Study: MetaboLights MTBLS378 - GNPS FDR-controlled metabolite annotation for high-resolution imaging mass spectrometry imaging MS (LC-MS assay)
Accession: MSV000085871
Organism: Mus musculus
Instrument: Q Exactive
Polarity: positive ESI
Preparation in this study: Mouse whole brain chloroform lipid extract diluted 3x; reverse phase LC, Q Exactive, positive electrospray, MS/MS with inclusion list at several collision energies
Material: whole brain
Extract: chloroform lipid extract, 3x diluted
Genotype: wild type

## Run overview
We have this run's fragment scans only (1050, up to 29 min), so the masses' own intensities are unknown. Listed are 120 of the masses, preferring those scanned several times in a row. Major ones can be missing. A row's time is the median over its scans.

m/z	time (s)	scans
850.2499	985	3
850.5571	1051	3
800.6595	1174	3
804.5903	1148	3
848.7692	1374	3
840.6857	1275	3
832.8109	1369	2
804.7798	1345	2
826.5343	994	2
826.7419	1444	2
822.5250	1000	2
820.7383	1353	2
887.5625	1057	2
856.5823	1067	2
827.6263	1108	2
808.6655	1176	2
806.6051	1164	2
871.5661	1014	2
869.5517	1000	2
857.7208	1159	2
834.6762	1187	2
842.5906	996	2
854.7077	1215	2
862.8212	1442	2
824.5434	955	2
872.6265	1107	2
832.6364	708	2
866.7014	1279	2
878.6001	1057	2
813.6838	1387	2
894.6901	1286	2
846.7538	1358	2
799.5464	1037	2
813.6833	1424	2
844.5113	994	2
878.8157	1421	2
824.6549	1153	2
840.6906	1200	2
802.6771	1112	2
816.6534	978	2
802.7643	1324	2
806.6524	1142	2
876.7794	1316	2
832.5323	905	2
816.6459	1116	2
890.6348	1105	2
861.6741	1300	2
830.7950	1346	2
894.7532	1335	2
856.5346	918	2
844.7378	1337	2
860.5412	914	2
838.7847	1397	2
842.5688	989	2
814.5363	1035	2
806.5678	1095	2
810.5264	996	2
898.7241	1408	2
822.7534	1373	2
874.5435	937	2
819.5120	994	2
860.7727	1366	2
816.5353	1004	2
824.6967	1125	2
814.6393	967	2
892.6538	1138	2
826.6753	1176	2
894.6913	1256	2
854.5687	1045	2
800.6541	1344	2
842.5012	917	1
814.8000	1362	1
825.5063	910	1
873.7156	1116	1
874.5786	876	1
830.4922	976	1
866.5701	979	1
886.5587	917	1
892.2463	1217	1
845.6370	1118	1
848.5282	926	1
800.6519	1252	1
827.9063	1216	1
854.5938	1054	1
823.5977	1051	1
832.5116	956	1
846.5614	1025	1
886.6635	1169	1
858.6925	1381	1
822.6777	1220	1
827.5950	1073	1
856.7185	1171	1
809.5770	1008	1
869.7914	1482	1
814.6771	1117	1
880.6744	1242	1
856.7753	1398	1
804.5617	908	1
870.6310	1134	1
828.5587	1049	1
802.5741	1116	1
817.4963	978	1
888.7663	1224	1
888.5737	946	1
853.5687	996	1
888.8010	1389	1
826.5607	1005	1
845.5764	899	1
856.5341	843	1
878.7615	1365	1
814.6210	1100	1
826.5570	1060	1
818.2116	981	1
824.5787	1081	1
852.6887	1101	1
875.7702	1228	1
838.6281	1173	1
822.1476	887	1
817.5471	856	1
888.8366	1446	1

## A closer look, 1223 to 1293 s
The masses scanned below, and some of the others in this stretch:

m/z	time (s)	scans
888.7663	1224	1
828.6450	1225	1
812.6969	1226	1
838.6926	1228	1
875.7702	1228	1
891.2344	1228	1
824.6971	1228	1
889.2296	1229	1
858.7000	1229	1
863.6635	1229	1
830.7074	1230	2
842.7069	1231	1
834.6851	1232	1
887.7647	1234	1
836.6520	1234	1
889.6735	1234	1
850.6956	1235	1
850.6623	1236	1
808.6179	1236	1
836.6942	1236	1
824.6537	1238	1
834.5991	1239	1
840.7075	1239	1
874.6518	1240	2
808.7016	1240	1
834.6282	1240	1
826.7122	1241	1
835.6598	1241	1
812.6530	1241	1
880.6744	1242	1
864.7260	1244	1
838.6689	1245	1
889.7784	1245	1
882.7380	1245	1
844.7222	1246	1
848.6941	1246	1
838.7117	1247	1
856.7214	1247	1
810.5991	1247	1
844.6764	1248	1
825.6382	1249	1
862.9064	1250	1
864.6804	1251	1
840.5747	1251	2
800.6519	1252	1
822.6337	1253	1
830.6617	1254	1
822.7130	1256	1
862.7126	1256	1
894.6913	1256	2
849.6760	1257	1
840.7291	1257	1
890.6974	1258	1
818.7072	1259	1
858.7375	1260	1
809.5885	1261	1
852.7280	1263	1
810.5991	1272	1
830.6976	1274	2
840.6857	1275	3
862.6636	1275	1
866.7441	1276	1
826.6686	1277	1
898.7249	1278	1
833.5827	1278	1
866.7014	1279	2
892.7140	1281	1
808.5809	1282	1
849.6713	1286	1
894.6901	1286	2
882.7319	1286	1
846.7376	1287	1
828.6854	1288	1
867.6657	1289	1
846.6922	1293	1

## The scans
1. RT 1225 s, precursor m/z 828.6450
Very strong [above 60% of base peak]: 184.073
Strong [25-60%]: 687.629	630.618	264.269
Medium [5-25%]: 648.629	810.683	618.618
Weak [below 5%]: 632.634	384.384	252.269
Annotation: Composition C47H91NO8P+; not identified further.
Peaks: 264.269 = C18H34N+; 618.618 = C41H80NO2+; 630.618 = C42H80NO2+; 632.634 = C42H82NO2+; 648.629 = C42H82NO3+; 687.629 = C45H83O4+

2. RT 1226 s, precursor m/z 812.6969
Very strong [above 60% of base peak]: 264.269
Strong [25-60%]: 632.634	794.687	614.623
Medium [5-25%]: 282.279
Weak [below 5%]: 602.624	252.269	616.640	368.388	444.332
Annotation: HexCer 18:1;O2/24:0, C48H93NO8, [M+H]+; hexosylceramide by its class-specific fragments.
Peaks: 264.269 = C18H34N+; 282.279 = C18H36NO+; 614.623 = C42H80NO+; 632.634 = C42H82NO2+; 794.687 = C48H92NO7+

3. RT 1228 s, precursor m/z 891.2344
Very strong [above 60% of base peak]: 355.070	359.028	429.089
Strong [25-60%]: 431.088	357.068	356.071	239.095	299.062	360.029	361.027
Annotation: Reads as siloxane background ion.

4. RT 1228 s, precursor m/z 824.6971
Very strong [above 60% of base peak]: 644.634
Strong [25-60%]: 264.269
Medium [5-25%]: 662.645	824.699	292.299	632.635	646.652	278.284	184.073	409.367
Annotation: HexCer 43:2;O2, C49H93NO8, [M+H]+; hexosylceramide by its class-specific fragments.
Peaks: 264.269 = C18H34N+; 278.284 = C19H36N+; 292.299 = C20H38N+; 409.367 = C26H49O3+; 632.635 = C42H82NO2+; 644.634 = C43H82NO2+; 662.645 = C43H84NO3+; 824.699 = C49H94NO8+ precursor

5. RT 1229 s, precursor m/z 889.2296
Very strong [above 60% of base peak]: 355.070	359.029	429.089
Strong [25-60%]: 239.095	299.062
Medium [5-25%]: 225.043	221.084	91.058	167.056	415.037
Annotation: Reads as siloxane background ion.

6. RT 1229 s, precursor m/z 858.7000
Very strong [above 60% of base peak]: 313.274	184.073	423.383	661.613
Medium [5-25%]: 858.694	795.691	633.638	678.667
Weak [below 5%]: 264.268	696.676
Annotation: Lipid: MGDG 16:0_24:1 (C49H92O10, [M+NH4]+).
Peaks: 313.274 = C19H37O3+; 423.383 = C27H51O3+; 661.613 = C43H81O4+; 858.694 = C49H96NO10+ precursor

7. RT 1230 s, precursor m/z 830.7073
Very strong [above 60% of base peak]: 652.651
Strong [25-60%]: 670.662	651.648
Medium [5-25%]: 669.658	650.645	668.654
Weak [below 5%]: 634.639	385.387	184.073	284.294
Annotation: Likely formula C48H95NO9 ([M+H]+, ion C48H96NO9+).
Peaks: 650.645 = C42H84NO3+; 652.651 = C46H84O+•; 668.654 = C42H86NO4+; 670.662 = C46H86O2+•

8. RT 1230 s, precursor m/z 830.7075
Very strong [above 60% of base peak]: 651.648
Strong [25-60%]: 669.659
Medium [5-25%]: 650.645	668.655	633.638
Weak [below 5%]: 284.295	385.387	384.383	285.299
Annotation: Composition C48H96NO9+; not identified further. A better scan would help confirm this.

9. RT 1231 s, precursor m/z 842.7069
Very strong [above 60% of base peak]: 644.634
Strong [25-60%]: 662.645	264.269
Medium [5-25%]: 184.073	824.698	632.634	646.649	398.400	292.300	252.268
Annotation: [M+H]+ of HexCer 43:1;O3, C49H95NO9.
Peaks: 252.268 = C17H34N+; 264.269 = C18H34N+; 292.300 = C20H38N+; 398.400 = C25H52NO2+; 632.634 = C42H82NO2+; 644.634 = C43H82NO2+; 646.649 = C43H84NO2+; 662.645 = C43H84NO3+; 824.698 = C49H94NO8+

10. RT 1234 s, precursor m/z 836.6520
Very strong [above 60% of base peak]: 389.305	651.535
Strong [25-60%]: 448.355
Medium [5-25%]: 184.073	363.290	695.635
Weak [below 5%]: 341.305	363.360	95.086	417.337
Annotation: Composition C49H91NO7P+; not identified further.
Peaks: 363.290 = C23H39O3+; 389.305 = C25H41O3+; 448.355 = C24H51NO4P+; 651.535 = C39H74NO4P+•; 695.635 = C47H83O3+

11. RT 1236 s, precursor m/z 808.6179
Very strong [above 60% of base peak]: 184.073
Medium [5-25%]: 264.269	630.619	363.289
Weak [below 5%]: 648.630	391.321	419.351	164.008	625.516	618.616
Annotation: Precursor ion composition C47H87NO7P+; no structure assigned.
Peaks: 264.269 = C18H34N+; 363.289 = C23H39O3+; 630.619 = C42H80NO2+

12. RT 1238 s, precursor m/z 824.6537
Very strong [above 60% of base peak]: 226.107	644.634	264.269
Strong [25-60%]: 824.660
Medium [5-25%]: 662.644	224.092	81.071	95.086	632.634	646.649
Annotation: No annotation.

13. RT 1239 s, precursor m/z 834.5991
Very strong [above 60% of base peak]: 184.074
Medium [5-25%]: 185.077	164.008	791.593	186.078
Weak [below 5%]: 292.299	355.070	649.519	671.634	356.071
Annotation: [M+H]+ of PC 40:6, C48H84NO8P (rule-based lipid annotation).
Peaks: 791.593 = C47H84O7P+

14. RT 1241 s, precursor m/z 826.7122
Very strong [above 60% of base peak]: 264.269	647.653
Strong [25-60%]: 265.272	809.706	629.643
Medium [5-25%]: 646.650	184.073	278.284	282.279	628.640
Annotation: Fragments are those of a hexosylceramide. Mass fits HexCer 18:1;O2/25:0, C49H95NO8, as [M+H]+.
Peaks: 264.269 = C18H34N+; 278.284 = C19H36N+; 282.279 = C18H36NO+; 628.640 = C43H82NO+; 646.650 = C43H84NO2+

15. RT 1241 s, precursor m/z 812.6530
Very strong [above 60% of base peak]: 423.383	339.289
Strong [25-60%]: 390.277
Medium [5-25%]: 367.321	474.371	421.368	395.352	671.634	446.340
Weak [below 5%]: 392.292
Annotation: Likely formula C47H90NO7P ([M+H]+, ion C47H91NO7P+).
Peaks: 339.289 = C21H39O3+; 367.321 = C23H43O3+; 390.277 = C20H41NO4P+; 392.292 = C20H43NO4P+; 395.352 = C25H47O3+; 421.368 = C27H49O3+; 423.383 = C27H51O3+; 446.340 = C31H44NO+; 474.371 = C26H53NO4P+; 671.634 = C45H83O3+

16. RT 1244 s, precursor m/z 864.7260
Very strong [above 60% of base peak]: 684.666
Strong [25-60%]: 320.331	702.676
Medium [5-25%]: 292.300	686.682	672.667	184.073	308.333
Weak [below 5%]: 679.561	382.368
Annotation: Tentatively the lipid HexCer 46:3;O2 (C52H97NO8, [M+H]+).
Peaks: 292.300 = C20H38N+; 320.331 = C22H42N+; 382.368 = C24H48NO2+; 684.666 = C46H86NO2+; 686.682 = C46H88NO2+; 702.676 = C46H88NO3+

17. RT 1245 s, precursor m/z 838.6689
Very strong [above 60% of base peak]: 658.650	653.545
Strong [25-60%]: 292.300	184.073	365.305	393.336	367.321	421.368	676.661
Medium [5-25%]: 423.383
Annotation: Formula only (level 4): ion C49H93NO7P+; adduct uncertain.
Peaks: 292.300 = C20H38N+; 365.305 = C23H41O3+; 367.321 = C23H43O3+; 393.336 = C25H45O3+; 421.368 = C27H49O3+; 423.383 = C27H51O3+; 653.545 = C36H78O7P+; 658.650 = C44H84NO2+; 676.661 = C44H86NO3+

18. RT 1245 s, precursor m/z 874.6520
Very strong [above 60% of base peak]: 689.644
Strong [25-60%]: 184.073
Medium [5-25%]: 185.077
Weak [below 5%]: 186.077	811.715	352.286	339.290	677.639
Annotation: PS 42:1, C48H92NO10P, [M+H]+; phosphatidylserine by its class-specific fragments. Only the total of carbons and double bonds is known.
Peaks: 689.644 = C45H85O4+

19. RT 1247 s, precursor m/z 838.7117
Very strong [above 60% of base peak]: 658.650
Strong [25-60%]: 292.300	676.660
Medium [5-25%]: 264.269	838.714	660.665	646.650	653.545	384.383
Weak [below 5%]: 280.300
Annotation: Composition C50H96NO8+; not identified further.
Peaks: 264.269 = C18H34N+; 280.300 = C19H38N+; 292.300 = C20H38N+; 384.383 = C24H50NO2+; 646.650 = C43H84NO2+; 658.650 = C44H84NO2+; 660.665 = C44H86NO2+; 676.660 = C44H86NO3+; 838.714 = C50H96NO8+ precursor

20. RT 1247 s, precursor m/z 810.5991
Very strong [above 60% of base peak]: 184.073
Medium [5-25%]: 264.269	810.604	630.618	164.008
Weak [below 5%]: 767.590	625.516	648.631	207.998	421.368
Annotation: PC 38:4, C46H84NO8P, [M+H]+; phosphatidylcholine by its class-specific fragments.
Peaks: 264.269 = C18H34N+; 630.618 = C42H80NO2+; 810.604 = C46H85NO8P+ precursor

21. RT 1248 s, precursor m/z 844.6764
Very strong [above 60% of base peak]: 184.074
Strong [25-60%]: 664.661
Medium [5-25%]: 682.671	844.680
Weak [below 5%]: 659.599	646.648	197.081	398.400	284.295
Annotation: phosphatidylcholine; PC 40:1; C48H94NO8P; [M+H]+.
Peaks: 664.661 = C43H86NO3+; 682.671 = C43H88NO4+; 844.680 = C48H95NO8P+ precursor

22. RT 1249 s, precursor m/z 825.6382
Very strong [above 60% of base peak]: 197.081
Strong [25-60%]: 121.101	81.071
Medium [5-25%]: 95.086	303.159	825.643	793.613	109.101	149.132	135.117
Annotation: Neutral losses: CH4O to 793.613. Low-mass fragments fit 149.132 C11H17+, 135.117 C10H15+, 121.101 C9H13+, 109.101 C8H13+.

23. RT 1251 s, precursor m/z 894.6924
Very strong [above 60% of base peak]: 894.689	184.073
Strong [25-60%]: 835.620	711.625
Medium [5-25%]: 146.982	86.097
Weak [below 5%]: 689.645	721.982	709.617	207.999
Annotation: Probably PC 44:4, C52H96NO8P, as [M+H]+.
Peaks: 86.097 = C5H12N+; 689.645 = C45H85O4+; 835.620 = C49H88O8P+; 894.689 = C52H97NO8P+ precursor

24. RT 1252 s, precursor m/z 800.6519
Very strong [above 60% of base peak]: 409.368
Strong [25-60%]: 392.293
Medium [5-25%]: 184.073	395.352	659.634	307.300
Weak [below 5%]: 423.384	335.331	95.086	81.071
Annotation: Composition C46H91NO7P+; not identified further.
Peaks: 307.300 = C21H39O+; 392.293 = C20H43NO4P+; 395.352 = C25H47O3+; 409.368 = C26H49O3+; 659.634 = C44H83O3+

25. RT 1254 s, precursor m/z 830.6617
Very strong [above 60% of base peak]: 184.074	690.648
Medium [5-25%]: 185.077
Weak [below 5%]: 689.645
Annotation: [M+H]+ of PE 42:1, C47H92NO8P.

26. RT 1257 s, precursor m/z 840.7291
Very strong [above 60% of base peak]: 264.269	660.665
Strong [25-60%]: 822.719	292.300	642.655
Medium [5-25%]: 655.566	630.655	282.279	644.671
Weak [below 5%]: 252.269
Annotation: HexCer 44:1;O2, C50H97NO8, [M+H]+; hexosylceramide by its class-specific fragments.
Peaks: 264.269 = C18H34N+; 282.279 = C18H36NO+; 292.300 = C20H38N+; 630.655 = C43H84NO+; 642.655 = C44H84NO+; 644.671 = C44H86NO+; 660.665 = C44H86NO2+; 822.719 = C50H96NO7+

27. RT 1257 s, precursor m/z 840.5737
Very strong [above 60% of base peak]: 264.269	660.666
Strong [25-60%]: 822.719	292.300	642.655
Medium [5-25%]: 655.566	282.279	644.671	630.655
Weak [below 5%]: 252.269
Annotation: Best ion formula, uncertain: C46H83NO10P+. Some main peaks are unassigned, so the spectrum may be mixed.

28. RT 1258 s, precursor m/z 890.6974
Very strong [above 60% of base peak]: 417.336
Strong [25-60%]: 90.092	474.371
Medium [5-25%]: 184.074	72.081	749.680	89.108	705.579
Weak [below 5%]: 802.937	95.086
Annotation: Best ion formula, uncertain: C53H97NO7P+.
Peaks: 72.081 = C4H10N+; 90.092 = C4H12NO+; 417.336 = C27H45O3+; 705.579 = C40H82O7P+; 749.680 = C51H89O3+

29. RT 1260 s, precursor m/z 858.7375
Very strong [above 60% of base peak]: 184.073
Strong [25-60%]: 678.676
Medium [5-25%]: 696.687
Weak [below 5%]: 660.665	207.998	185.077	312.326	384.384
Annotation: Neutral losses: C6H10O5 to 696.687, C6H12O6 to 678.676.

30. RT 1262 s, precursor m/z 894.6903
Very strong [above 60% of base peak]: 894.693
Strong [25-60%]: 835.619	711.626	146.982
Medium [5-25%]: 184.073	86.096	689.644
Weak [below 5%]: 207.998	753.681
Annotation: Likely formula C50H98NO8P ([M+Na]+, ion C50H98NNaO8P+). A better scan would help confirm this.
Peaks: 86.096 = C5H12N+; 146.982 = C2H5NaO4P+; 689.644 = C45H85O4+; 835.619 = C47H89NaO8P+; 894.693 = C50H98NNaO8P+ precursor

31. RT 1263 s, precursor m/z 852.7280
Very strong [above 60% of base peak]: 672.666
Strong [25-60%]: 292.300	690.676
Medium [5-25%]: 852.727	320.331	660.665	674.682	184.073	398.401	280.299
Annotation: Probably HexCer 45:2;O2, C51H97NO8, as [M+H]+.
Peaks: 280.299 = C19H38N+; 292.300 = C20H38N+; 320.331 = C22H42N+; 660.665 = C44H86NO2+; 672.666 = C45H86NO2+; 674.682 = C45H88NO2+; 690.676 = C45H88NO3+; 852.727 = C51H98NO8+ precursor

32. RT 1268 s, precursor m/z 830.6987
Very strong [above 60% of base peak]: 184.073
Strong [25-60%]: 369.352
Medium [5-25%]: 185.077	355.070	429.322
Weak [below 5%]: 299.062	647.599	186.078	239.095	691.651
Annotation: Lipid: PC O-40:1 (C48H96NO7P, [M+H]+).
Peaks: 369.352 = C27H45+

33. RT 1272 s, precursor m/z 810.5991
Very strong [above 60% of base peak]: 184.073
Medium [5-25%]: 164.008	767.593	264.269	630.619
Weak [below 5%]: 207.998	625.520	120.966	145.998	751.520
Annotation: Level 3: PC 38:4 | C46H84NO8P | [M+H]+.
Peaks: 264.269 = C18H34N+; 630.619 = C42H80NO2+; 767.593 = C45H84O7P+

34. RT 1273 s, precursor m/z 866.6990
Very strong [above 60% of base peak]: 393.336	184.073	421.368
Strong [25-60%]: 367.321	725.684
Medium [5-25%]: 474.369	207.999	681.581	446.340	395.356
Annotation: Best ion formula, uncertain: C51H97NO7P+. Class: Glycerophospholipids.
Peaks: 367.321 = C23H43O3+; 393.336 = C25H45O3+; 421.368 = C27H49O3+; 474.369 = C26H53NO4P+

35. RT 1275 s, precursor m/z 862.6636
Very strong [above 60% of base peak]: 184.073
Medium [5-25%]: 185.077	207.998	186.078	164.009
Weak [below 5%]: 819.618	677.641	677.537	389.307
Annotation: Best ion formula, uncertain: C51H93NO7P+.

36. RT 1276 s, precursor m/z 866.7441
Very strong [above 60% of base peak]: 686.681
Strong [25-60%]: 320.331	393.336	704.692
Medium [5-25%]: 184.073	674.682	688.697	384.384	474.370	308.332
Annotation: Probably HexCer 46:2;O2, C52H99NO8, as [M+H]+.
Peaks: 308.332 = C21H42N+; 320.331 = C22H42N+; 384.384 = C24H50NO2+; 393.336 = C25H45O3+; 674.682 = C45H88NO2+; 686.681 = C46H88NO2+; 688.697 = C46H90NO2+; 704.692 = C46H90NO3+

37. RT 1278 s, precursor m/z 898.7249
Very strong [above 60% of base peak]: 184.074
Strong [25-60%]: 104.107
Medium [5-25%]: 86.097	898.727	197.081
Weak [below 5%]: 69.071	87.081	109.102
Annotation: PC 44:2, C52H100NO8P, [M+H]+; phosphatidylcholine by its class-specific fragments.
Peaks: 86.097 = C5H12N+; 104.107 = C5H14NO+; 197.081 = C10H13O4+; 898.727 = C52H101NO8P+ precursor

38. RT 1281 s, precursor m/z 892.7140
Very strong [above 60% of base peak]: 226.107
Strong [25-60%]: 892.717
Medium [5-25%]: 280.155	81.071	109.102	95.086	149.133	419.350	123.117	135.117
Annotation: Low-mass fragments fit 149.133 C11H17+, 135.117 C10H15+, 123.117 C9H15+.

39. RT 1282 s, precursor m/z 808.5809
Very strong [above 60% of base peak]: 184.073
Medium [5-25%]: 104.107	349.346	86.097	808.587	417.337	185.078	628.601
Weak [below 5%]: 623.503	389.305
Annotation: Composition C44H84NNaO8P+; not identified further. Class: Glycerophospholipids. Another ion of the same compound would help confirm this.
Peaks: 86.097 = C5H12N+; 104.107 = C5H14NO+; 349.346 = C24H45O+; 389.305 = C25H41O3+; 623.503 = C41H67O4+; 808.587 = C44H84NNaO8P+ precursor

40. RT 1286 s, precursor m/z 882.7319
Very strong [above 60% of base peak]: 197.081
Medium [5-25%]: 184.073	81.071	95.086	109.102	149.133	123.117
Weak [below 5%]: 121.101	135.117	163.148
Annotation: [M+NH4]+ of C59H92O4, probably Ubiquinol, COc1c(O)c(C)c(CC=C(C)CCC=C(C)CCC=C(C)CCC=C(C)CCC=C(C)CCC=C(C)CCC=C(C)CCC=C(C)CCC=C(C)CCC=C(C)C)c(O)c1OC.
Peaks: 81.071 = C6H9+; 95.086 = C7H11+; 109.102 = C8H13+; 121.101 = C9H13+; 123.117 = C9H15+ (*C=C(C)CCC=C(C)C); 135.117 = C10H15+; 149.133 = C11H17+; 197.081 = C10H13O4+ (*Cc1c(C)c(O)c(OC)c(OC)c1O)
Possible structures for C59H92O4 [M+NH4]+ (probability): Ubiquinol, COc1c(O)c(C)c(CC=C(C)CCC=C(C)CCC=C(C)CCC=C(C)CCC=C(C)CCC=C(C)CCC=C(C)CCC=C(C)CCC=C(C)CCC=C(C)C)c(O)c1OC (0.73); none of these (0.27)

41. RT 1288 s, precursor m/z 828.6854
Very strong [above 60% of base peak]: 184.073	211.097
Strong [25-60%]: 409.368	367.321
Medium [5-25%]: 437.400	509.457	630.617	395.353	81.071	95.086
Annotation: Formula only (level 4): ion C48H95NO7P+; adduct uncertain.
Peaks: 81.071 = C6H9+; 95.086 = C7H11+; 211.097 = C11H15O4+; 367.321 = C23H43O3+; 395.353 = C28H45N+•; 409.368 = C26H49O3+; 437.400 = C28H53O3+; 509.457 = C32H61O4+; 630.617 = C42H80NO2+

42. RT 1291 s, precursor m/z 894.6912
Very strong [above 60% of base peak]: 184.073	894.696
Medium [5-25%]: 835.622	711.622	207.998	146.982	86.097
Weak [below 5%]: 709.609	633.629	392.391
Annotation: Probably PC 44:4, C52H96NO8P, as [M+H]+.
Peaks: 86.097 = C5H12N+; 709.609 = C40H86O7P+; 835.622 = C49H88O8P+; 894.696 = C52H97NO8P+ precursor

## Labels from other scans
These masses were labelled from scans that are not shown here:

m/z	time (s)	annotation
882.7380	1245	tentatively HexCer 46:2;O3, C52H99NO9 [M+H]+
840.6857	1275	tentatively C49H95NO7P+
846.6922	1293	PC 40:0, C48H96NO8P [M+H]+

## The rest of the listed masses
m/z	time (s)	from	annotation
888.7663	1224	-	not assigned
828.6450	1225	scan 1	C47H91NO8P+
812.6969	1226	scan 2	HexCer 18:1;O2/24:0, C48H93NO8 [M+H]+
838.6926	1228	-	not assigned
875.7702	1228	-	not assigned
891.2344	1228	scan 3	probably a siloxane background ion
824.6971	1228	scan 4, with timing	HexCer 43:2;O2, C49H93NO8 [M+H]+, though it may just be [M+H-H2O]+ of the molecule that gives 842.7069 (HexCer 43:1;O3)
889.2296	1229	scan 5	probably a siloxane background ion
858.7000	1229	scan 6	MGDG 16:0_24:1, C49H92O10 [M+NH4]+
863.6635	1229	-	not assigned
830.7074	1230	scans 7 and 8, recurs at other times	probably C48H95NO9 [M+H]+ (perhaps background, or a peak's tail)
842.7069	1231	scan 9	HexCer 43:1;O3, C49H95NO9 [M+H]+
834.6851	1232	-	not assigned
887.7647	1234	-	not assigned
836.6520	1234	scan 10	C49H91NO7P+
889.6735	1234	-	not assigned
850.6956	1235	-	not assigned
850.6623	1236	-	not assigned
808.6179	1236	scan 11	C47H87NO7P+
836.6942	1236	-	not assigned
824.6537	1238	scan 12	not assigned
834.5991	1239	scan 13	PC 40:6, C48H84NO8P [M+H]+
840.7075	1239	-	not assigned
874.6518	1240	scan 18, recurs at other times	PS 42:1, C48H92NO10P [M+H]+ (perhaps background, or a peak's tail)
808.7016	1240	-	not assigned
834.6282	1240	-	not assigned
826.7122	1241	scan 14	HexCer 18:1;O2/25:0, C49H95NO8 [M+H]+
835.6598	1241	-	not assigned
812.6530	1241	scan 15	probably C47H90NO7P [M+H]+
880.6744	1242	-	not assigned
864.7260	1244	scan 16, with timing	tentatively HexCer 46:3;O2, C52H97NO8 [M+H]+, though it may just be [M+H-H2O]+ of the molecule that gives 882.7380 (tentatively HexCer 46:2;O3)
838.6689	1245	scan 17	C49H93NO7P+
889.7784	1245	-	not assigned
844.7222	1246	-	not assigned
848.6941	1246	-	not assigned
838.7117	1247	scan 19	C50H96NO8+
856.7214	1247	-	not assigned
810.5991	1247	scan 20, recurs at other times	PC 38:4, C46H84NO8P [M+H]+ (perhaps background, or a peak's tail)
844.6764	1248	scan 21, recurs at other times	PC 40:1, C48H94NO8P [M+H]+ (perhaps background, or a peak's tail)
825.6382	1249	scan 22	not assigned
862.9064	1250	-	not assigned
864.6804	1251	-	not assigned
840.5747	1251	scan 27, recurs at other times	tentatively C46H83NO10P+ (the spectrum may be mixed) (perhaps background, or a peak's tail)
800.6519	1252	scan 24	C46H91NO7P+
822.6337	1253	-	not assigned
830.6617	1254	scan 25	PE 42:1, C47H92NO8P [M+H]+
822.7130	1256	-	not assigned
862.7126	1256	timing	probably [M+Na]+ of the molecule that gives 840.7291 (HexCer 44:1;O2)
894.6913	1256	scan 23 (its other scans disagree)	likely PC 44:4, C52H96NO8P [M+H]+
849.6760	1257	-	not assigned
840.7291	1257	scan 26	HexCer 44:1;O2, C50H97NO8 [M+H]+
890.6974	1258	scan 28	tentatively C53H97NO7P+
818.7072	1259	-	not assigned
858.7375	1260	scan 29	not assigned
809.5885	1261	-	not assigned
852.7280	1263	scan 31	likely HexCer 45:2;O2, C51H97NO8 [M+H]+
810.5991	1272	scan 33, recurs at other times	PC 38:4, C46H84NO8P [M+H]+ (perhaps background, or a peak's tail)
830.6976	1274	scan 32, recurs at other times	PC O-40:1, C48H96NO7P [M+H]+ (perhaps background, or a peak's tail)
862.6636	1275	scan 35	tentatively C51H93NO7P+
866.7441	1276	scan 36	likely HexCer 46:2;O2, C52H99NO8 [M+H]+
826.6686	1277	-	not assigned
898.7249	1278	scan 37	PC 44:2, C52H100NO8P [M+H]+
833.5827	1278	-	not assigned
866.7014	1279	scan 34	tentatively C51H97NO7P+
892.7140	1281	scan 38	not assigned
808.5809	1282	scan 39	probably C44H84NNaO8P+
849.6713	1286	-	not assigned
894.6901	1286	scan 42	likely PC 44:4, C52H96NO8P [M+H]+
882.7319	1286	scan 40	likely Ubiquinol, C59H92O4 [M+NH4]+
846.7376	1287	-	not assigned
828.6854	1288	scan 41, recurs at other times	C48H95NO7P+ (perhaps background, or a peak's tail)
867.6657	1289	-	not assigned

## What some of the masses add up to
- At 1257 s, 2 masses probably come from one molecule, HexCer 44:1;O2 (C50H97NO8): 840.7291 [M+H]+ and 862.7126 [M+Na]+.